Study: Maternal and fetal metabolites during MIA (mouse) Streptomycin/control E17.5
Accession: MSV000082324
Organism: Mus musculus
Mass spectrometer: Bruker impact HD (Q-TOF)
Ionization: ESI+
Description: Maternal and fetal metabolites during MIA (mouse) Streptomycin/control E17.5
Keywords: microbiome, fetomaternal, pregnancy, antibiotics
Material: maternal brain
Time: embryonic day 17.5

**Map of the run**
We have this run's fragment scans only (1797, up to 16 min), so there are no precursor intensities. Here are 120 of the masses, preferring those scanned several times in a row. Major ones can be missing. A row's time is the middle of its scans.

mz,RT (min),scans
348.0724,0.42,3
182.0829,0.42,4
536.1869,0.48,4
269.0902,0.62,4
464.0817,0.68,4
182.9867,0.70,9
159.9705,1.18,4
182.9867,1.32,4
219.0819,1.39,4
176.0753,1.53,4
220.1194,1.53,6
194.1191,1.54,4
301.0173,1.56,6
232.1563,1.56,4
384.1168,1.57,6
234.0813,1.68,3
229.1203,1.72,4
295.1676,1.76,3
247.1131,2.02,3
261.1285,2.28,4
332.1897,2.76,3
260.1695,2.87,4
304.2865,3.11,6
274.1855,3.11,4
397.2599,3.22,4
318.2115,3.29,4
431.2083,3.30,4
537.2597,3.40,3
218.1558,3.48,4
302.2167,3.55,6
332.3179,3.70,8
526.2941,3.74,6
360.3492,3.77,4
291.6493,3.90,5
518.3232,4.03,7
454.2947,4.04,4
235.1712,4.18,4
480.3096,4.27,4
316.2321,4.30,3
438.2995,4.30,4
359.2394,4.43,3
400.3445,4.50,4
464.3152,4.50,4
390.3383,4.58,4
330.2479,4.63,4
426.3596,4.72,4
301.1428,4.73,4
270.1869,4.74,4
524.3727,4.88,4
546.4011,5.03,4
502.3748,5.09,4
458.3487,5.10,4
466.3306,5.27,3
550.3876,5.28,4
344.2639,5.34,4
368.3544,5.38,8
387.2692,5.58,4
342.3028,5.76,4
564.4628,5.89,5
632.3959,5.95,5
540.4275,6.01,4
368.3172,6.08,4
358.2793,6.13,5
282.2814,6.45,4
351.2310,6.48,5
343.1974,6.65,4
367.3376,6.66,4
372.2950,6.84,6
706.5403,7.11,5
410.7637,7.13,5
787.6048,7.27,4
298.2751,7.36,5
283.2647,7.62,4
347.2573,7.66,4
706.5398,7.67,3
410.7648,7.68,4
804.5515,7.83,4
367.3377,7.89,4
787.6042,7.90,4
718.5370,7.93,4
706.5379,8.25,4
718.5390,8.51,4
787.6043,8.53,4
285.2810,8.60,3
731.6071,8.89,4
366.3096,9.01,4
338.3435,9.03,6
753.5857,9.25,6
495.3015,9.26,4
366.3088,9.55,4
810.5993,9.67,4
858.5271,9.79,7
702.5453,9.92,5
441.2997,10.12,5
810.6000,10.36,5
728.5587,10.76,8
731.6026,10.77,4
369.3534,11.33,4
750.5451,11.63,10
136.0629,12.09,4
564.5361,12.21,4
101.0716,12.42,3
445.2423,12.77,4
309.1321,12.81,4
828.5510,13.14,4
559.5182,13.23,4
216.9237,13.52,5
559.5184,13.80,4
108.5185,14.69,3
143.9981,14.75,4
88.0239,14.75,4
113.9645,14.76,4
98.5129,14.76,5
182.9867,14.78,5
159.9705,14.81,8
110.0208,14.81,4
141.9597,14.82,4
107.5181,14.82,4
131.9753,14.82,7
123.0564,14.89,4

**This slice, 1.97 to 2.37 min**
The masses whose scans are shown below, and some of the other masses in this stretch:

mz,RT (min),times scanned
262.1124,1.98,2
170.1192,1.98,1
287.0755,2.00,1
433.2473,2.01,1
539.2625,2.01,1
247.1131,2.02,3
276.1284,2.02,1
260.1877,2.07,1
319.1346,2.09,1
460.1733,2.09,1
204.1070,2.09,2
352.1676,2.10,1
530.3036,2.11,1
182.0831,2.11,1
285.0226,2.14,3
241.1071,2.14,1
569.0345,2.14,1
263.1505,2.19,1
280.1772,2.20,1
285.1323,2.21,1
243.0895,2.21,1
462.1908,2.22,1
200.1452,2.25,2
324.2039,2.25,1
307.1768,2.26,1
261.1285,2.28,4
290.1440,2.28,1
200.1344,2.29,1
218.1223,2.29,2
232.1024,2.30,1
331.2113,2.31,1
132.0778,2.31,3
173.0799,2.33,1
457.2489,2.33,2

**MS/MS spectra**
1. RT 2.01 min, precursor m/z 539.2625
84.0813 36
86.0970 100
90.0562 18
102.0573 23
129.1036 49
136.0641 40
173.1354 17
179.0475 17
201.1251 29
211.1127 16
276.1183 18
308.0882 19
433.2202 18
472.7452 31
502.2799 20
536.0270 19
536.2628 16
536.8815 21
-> Low-mass fragments fit 129.1036 C6H13N2O+, 90.0562 C3H8NO2+, 86.0970 C5H12N+, 84.0813 C5H10N+. Commonly read as 86.0970 (leucine or isoleucine immonium), 84.0813 (lysine or pipecolate immonium), though other structures fit. No confident formula. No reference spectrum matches.

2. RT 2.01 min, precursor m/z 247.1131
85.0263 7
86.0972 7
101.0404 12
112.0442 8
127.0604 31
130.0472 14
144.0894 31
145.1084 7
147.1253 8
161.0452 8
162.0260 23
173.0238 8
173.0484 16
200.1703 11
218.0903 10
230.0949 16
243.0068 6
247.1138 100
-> Low-mass fragments fit 145.1084 C5H13N4O+, 86.0972 C5H12N+. Commonly read as 86.0972 (leucine or isoleucine immonium), though other structures fit. No confident formula. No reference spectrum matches.

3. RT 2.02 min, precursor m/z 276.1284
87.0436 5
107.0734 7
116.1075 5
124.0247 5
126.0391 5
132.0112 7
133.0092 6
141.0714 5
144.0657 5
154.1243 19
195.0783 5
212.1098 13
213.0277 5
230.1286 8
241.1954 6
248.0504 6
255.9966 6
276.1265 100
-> Low-mass fragments fit 154.1243 C9H16NO+, 144.0657 C6H10NO3+, 141.0714 C11H9+. No confident formula. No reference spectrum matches.

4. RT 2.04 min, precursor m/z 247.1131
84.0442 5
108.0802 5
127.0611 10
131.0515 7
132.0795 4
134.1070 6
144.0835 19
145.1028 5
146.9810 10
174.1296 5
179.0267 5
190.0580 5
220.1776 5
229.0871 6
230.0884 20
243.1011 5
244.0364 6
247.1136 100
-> Low-mass fragments fit 174.1296 C12H16N+. No confident formula. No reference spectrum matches.

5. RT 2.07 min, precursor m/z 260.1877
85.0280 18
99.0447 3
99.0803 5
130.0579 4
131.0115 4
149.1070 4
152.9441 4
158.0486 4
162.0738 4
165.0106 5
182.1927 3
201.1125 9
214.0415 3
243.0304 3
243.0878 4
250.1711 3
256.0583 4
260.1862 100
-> Tentative composition C13H26NO4+.

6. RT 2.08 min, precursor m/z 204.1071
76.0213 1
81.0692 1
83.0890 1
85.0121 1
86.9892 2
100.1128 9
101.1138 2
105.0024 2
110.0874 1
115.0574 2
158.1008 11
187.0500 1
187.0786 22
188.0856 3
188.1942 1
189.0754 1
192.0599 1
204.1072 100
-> Precursor loses CH2O2 to 158.1008. Low-mass fragments fit 100.1128 C6H14N+. Candidate ion formulas, none certain: C9H18NO2S+ 0.65. Top candidate: [M+H]+ of C9H17NO2S. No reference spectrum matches.

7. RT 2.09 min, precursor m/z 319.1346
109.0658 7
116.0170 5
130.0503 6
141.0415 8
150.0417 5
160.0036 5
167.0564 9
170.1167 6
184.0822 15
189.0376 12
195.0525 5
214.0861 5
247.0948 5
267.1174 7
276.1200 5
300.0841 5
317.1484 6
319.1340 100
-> Low-mass fragments fit 130.0503 C5H8NO3+, 109.0658 C7H9O+. No confident formula. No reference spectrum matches.

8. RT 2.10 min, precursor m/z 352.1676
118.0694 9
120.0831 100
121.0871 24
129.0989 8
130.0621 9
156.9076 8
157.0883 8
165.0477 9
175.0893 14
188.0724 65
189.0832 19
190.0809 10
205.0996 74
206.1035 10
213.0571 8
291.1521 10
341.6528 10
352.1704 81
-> Candidate ion formulas, none certain: C17H23FN3O4+ 0.73. Top candidate: [M+H]+ of C17H22FN3O4. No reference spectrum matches.

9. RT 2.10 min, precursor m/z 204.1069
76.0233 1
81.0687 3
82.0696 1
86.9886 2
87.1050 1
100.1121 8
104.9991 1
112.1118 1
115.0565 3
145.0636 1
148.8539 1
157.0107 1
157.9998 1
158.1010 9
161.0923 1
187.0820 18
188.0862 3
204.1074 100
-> Precursor loses CH2O2 to 158.1010. Low-mass fragments fit 112.1118 C7H14N+, 100.1121 C6H14N+. No confident formula. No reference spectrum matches.

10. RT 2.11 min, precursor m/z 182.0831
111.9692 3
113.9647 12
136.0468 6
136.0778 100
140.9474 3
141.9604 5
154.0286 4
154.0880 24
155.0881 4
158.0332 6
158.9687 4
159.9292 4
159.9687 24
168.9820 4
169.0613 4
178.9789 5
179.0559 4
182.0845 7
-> Precursor loses CO to 154.0880, CH2O2 to 136.0778. Low-mass fragments fit 154.0880 C8H12NO2+. No confident formula. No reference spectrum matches.

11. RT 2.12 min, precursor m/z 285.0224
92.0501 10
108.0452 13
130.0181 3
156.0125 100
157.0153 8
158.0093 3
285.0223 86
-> [M+H]+ of C10H9ClN4O2S; best candidate, uncertain: Sulfachloropyridazine, Nc1ccc(S(=O)(=O)Nc2ccc(Cl)nn2)cc1.
Ranked candidates for C10H9ClN4O2S [M+H]+:
- Sulfachloropyridazine, Nc1ccc(S(=O)(=O)Nc2ccc(Cl)nn2)cc1, p=61%
- Sulfaclozine, Nc1ccc(S(=O)(=O)Nc2cncc(Cl)n2)cc1, p=4%
- other, p=35%

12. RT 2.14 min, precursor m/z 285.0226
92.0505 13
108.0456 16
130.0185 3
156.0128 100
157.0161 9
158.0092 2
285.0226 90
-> Putatively Sulfachloropyridazine (C10H9ClN4O2S, [M+H]+): Nc1ccc(S(=O)(=O)Nc2ccc(Cl)nn2)cc1 Alternative with the same formula: Sulfaclozine (Nc1ccc(S(=O)(=O)Nc2cncc(Cl)n2)cc1). (Benzenoids / Benzene and substituted derivatives)

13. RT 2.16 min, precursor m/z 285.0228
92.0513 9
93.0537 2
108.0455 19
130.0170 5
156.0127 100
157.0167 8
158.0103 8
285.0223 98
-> [M+H]+ of C10H9ClN4O2S; best candidate, uncertain: Sulfachloropyridazine, Nc1ccc(S(=O)(=O)Nc2ccc(Cl)nn2)cc1. Likely class: Benzene and substituted derivatives.
Ranked candidates for C10H9ClN4O2S [M+H]+:
- Sulfachloropyridazine, Nc1ccc(S(=O)(=O)Nc2ccc(Cl)nn2)cc1, p=61%
- Sulfaclozine, Nc1ccc(S(=O)(=O)Nc2cncc(Cl)n2)cc1, p=4%
- other, p=35%

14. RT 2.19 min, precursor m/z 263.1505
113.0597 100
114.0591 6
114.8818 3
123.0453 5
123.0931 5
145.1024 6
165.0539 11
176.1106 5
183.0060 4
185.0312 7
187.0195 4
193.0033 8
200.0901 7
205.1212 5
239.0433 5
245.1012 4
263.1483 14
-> Tentative composition C12H23O6+. A better scan would help confirm this.

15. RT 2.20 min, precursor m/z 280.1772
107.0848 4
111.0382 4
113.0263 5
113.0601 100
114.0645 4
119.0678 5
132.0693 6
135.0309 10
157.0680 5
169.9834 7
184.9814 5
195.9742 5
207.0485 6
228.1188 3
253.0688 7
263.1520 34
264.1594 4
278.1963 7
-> Precursor loses NH3 to 263.1520. Candidate ion formulas, none certain: C12H26NO6+ 0.30. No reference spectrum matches.

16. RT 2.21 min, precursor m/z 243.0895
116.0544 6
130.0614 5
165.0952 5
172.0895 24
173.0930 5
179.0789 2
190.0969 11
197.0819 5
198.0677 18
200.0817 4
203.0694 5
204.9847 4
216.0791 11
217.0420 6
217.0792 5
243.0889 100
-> Precursor loses HCN to 216.0791, CH3NO to 198.0677. Tentative composition C12H11N4O2+. A better scan would help confirm this.

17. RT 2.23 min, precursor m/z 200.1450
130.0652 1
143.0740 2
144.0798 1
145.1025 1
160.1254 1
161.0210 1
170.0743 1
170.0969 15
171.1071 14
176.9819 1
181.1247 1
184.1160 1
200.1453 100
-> C14H18N+; most likely C14H17N as [M+H]+. No structure assigned. A better scan would help confirm this.

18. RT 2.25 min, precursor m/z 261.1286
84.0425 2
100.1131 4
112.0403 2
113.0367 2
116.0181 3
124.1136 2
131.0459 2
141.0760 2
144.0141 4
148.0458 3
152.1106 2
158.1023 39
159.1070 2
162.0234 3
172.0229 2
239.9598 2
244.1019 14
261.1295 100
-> Precursor loses NH3 to 244.1019. C11H21N2O3S+; most likely C11H20N2O3S as [M+H]+. No structure assigned.

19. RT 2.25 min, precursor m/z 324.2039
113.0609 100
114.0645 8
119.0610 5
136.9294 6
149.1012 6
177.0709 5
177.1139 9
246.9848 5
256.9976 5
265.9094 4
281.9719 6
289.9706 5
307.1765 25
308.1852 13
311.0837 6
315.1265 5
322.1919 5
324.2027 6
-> Precursor loses NH3 to 307.1765. Tentative composition C15H26N5O3+.

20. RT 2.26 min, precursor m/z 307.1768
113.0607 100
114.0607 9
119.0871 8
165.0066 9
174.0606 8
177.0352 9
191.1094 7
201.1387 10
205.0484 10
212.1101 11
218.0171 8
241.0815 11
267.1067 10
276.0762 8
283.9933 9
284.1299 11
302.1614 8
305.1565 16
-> Low-mass fragments fit 113.0607 C6H9O2+. No confident formula. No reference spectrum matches.

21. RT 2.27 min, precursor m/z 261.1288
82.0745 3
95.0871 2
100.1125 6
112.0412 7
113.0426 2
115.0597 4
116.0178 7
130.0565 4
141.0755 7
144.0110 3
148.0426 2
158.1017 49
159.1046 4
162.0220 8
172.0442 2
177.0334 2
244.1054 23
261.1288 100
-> [M+H]+ of C11H20N2O3S; a weak lead is 2-[(2-pentyl-1,3-thiazolidine-4-carbonyl)amino]acetic acid, CCCCCC1NC(C(=O)NCC(=O)O)CS1 or something close to it.
Ranked candidates for C11H20N2O3S [M+H]+:
- 2-[(2-pentyl-1,3-thiazolidine-4-carbonyl)amino]acetic acid, CCCCCC1NC(C(=O)NCC(=O)O)CS1, p=42%
- other, p=58%

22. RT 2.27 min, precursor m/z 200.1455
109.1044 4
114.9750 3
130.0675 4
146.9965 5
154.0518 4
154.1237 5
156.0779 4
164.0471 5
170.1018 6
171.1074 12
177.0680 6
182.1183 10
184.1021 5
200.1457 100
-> Composition C14H18N+; not identified further. A better scan would help confirm this.

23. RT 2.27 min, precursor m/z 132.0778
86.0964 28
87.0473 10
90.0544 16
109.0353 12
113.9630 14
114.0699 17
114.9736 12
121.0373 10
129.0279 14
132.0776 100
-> Tentative composition C4H10N3O2+. This spectrum alone may not be enough to confirm it.

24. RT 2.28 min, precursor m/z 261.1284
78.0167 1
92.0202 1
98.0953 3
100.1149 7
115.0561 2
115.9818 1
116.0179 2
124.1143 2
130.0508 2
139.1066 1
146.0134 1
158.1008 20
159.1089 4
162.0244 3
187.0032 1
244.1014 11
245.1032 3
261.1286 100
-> Precursor loses NH3 to 244.1014. Tentative composition C11H21N2O3S+.

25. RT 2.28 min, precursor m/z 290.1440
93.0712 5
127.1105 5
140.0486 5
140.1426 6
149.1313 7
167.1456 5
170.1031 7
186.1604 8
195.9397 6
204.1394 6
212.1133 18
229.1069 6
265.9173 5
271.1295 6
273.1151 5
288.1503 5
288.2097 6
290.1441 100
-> Low-mass fragments fit 93.0712 C7H9+. No confident formula. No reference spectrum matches.

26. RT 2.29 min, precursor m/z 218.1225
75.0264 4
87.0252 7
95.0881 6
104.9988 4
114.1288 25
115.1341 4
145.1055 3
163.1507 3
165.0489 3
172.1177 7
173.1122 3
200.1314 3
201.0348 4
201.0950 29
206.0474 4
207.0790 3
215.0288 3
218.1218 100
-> Precursor loses CH2O2 to 172.1177. Tentative composition C10H20NO2S+. This spectrum alone may not be enough to confirm it.
Ranked candidates for C10H19NO2S [M+H]+:
- 2-hexyl-1,3-thiazolidine-4-carboxylic acid, CCCCCCC1NC(C(=O)O)CS1, p=28%
- other, p=72%

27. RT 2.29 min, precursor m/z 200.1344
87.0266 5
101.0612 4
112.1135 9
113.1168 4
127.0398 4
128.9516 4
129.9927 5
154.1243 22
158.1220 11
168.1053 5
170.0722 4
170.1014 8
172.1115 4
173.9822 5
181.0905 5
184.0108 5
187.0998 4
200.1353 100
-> No confident formula. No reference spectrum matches.

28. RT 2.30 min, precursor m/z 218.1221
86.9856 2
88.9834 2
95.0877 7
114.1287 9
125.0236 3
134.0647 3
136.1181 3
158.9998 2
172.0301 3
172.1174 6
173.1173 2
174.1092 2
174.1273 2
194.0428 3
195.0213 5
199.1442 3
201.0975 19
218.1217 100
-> Precursor loses CH2O2 to 172.1174. Tentative composition C10H20NO2S+. This spectrum alone may not be enough to confirm it.

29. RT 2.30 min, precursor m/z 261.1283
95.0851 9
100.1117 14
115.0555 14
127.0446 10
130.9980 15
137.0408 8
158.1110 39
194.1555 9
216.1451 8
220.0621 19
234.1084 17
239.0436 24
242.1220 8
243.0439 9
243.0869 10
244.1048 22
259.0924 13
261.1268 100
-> Tentative composition C11H21N2O3S+. A better scan would help confirm this.

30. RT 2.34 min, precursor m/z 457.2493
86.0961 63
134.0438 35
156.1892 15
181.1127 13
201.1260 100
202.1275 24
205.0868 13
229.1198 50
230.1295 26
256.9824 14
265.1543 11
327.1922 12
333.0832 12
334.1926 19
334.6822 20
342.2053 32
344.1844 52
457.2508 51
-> Low-mass fragments fit 86.0961 C5H12N+. Commonly read as 86.0961 (leucine or isoleucine immonium), though other structures fit. No confident formula. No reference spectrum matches.

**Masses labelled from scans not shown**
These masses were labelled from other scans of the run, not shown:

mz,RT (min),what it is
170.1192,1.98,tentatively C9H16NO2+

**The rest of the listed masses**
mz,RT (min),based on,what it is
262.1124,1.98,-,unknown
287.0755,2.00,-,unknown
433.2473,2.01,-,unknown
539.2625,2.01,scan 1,unknown
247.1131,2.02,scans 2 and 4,unknown
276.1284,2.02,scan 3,unknown
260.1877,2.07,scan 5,tentatively C13H26NO4+
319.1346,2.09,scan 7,unknown
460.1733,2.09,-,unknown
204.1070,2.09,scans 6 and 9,unknown
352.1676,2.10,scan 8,unknown
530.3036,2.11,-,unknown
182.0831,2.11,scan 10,unknown
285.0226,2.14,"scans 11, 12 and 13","putatively Sulfachloropyridazine or an isomer, C10H9ClN4O2S [M+H]+, often an added standard"
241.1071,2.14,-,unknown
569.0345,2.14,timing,"probably [2M+H]+ of the molecule that gives 285.0226 (putatively Sulfachloropyridazine or an isomer), often an added standard"
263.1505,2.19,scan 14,tentatively C12H23O6+
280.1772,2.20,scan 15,unknown
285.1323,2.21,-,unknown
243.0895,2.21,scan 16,tentatively C12H11N4O2+
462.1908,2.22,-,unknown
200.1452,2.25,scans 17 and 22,probably C14H17N [M+H]+
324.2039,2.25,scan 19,tentatively C15H26N5O3+
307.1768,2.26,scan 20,unknown
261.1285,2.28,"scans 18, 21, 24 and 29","tentatively 2-[(2-pentyl-1,3-thiazolidine-4-carbonyl)amino]acetic acid or an isomer, C11H20N2O3S [M+H]+"
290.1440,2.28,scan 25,unknown
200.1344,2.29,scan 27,unknown
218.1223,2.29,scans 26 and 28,tentatively C10H20NO2S+
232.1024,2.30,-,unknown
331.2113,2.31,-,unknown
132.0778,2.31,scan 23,tentatively C4H10N3O2+
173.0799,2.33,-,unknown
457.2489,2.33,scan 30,unknown

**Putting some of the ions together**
- At 2.14 min, 2 masses probably come from one molecule, putatively Sulfachloropyridazine or an isomer (C10H9ClN4O2S), often an added standard: 285.0226 [M+H]+ and 569.0345 [2M+H]+.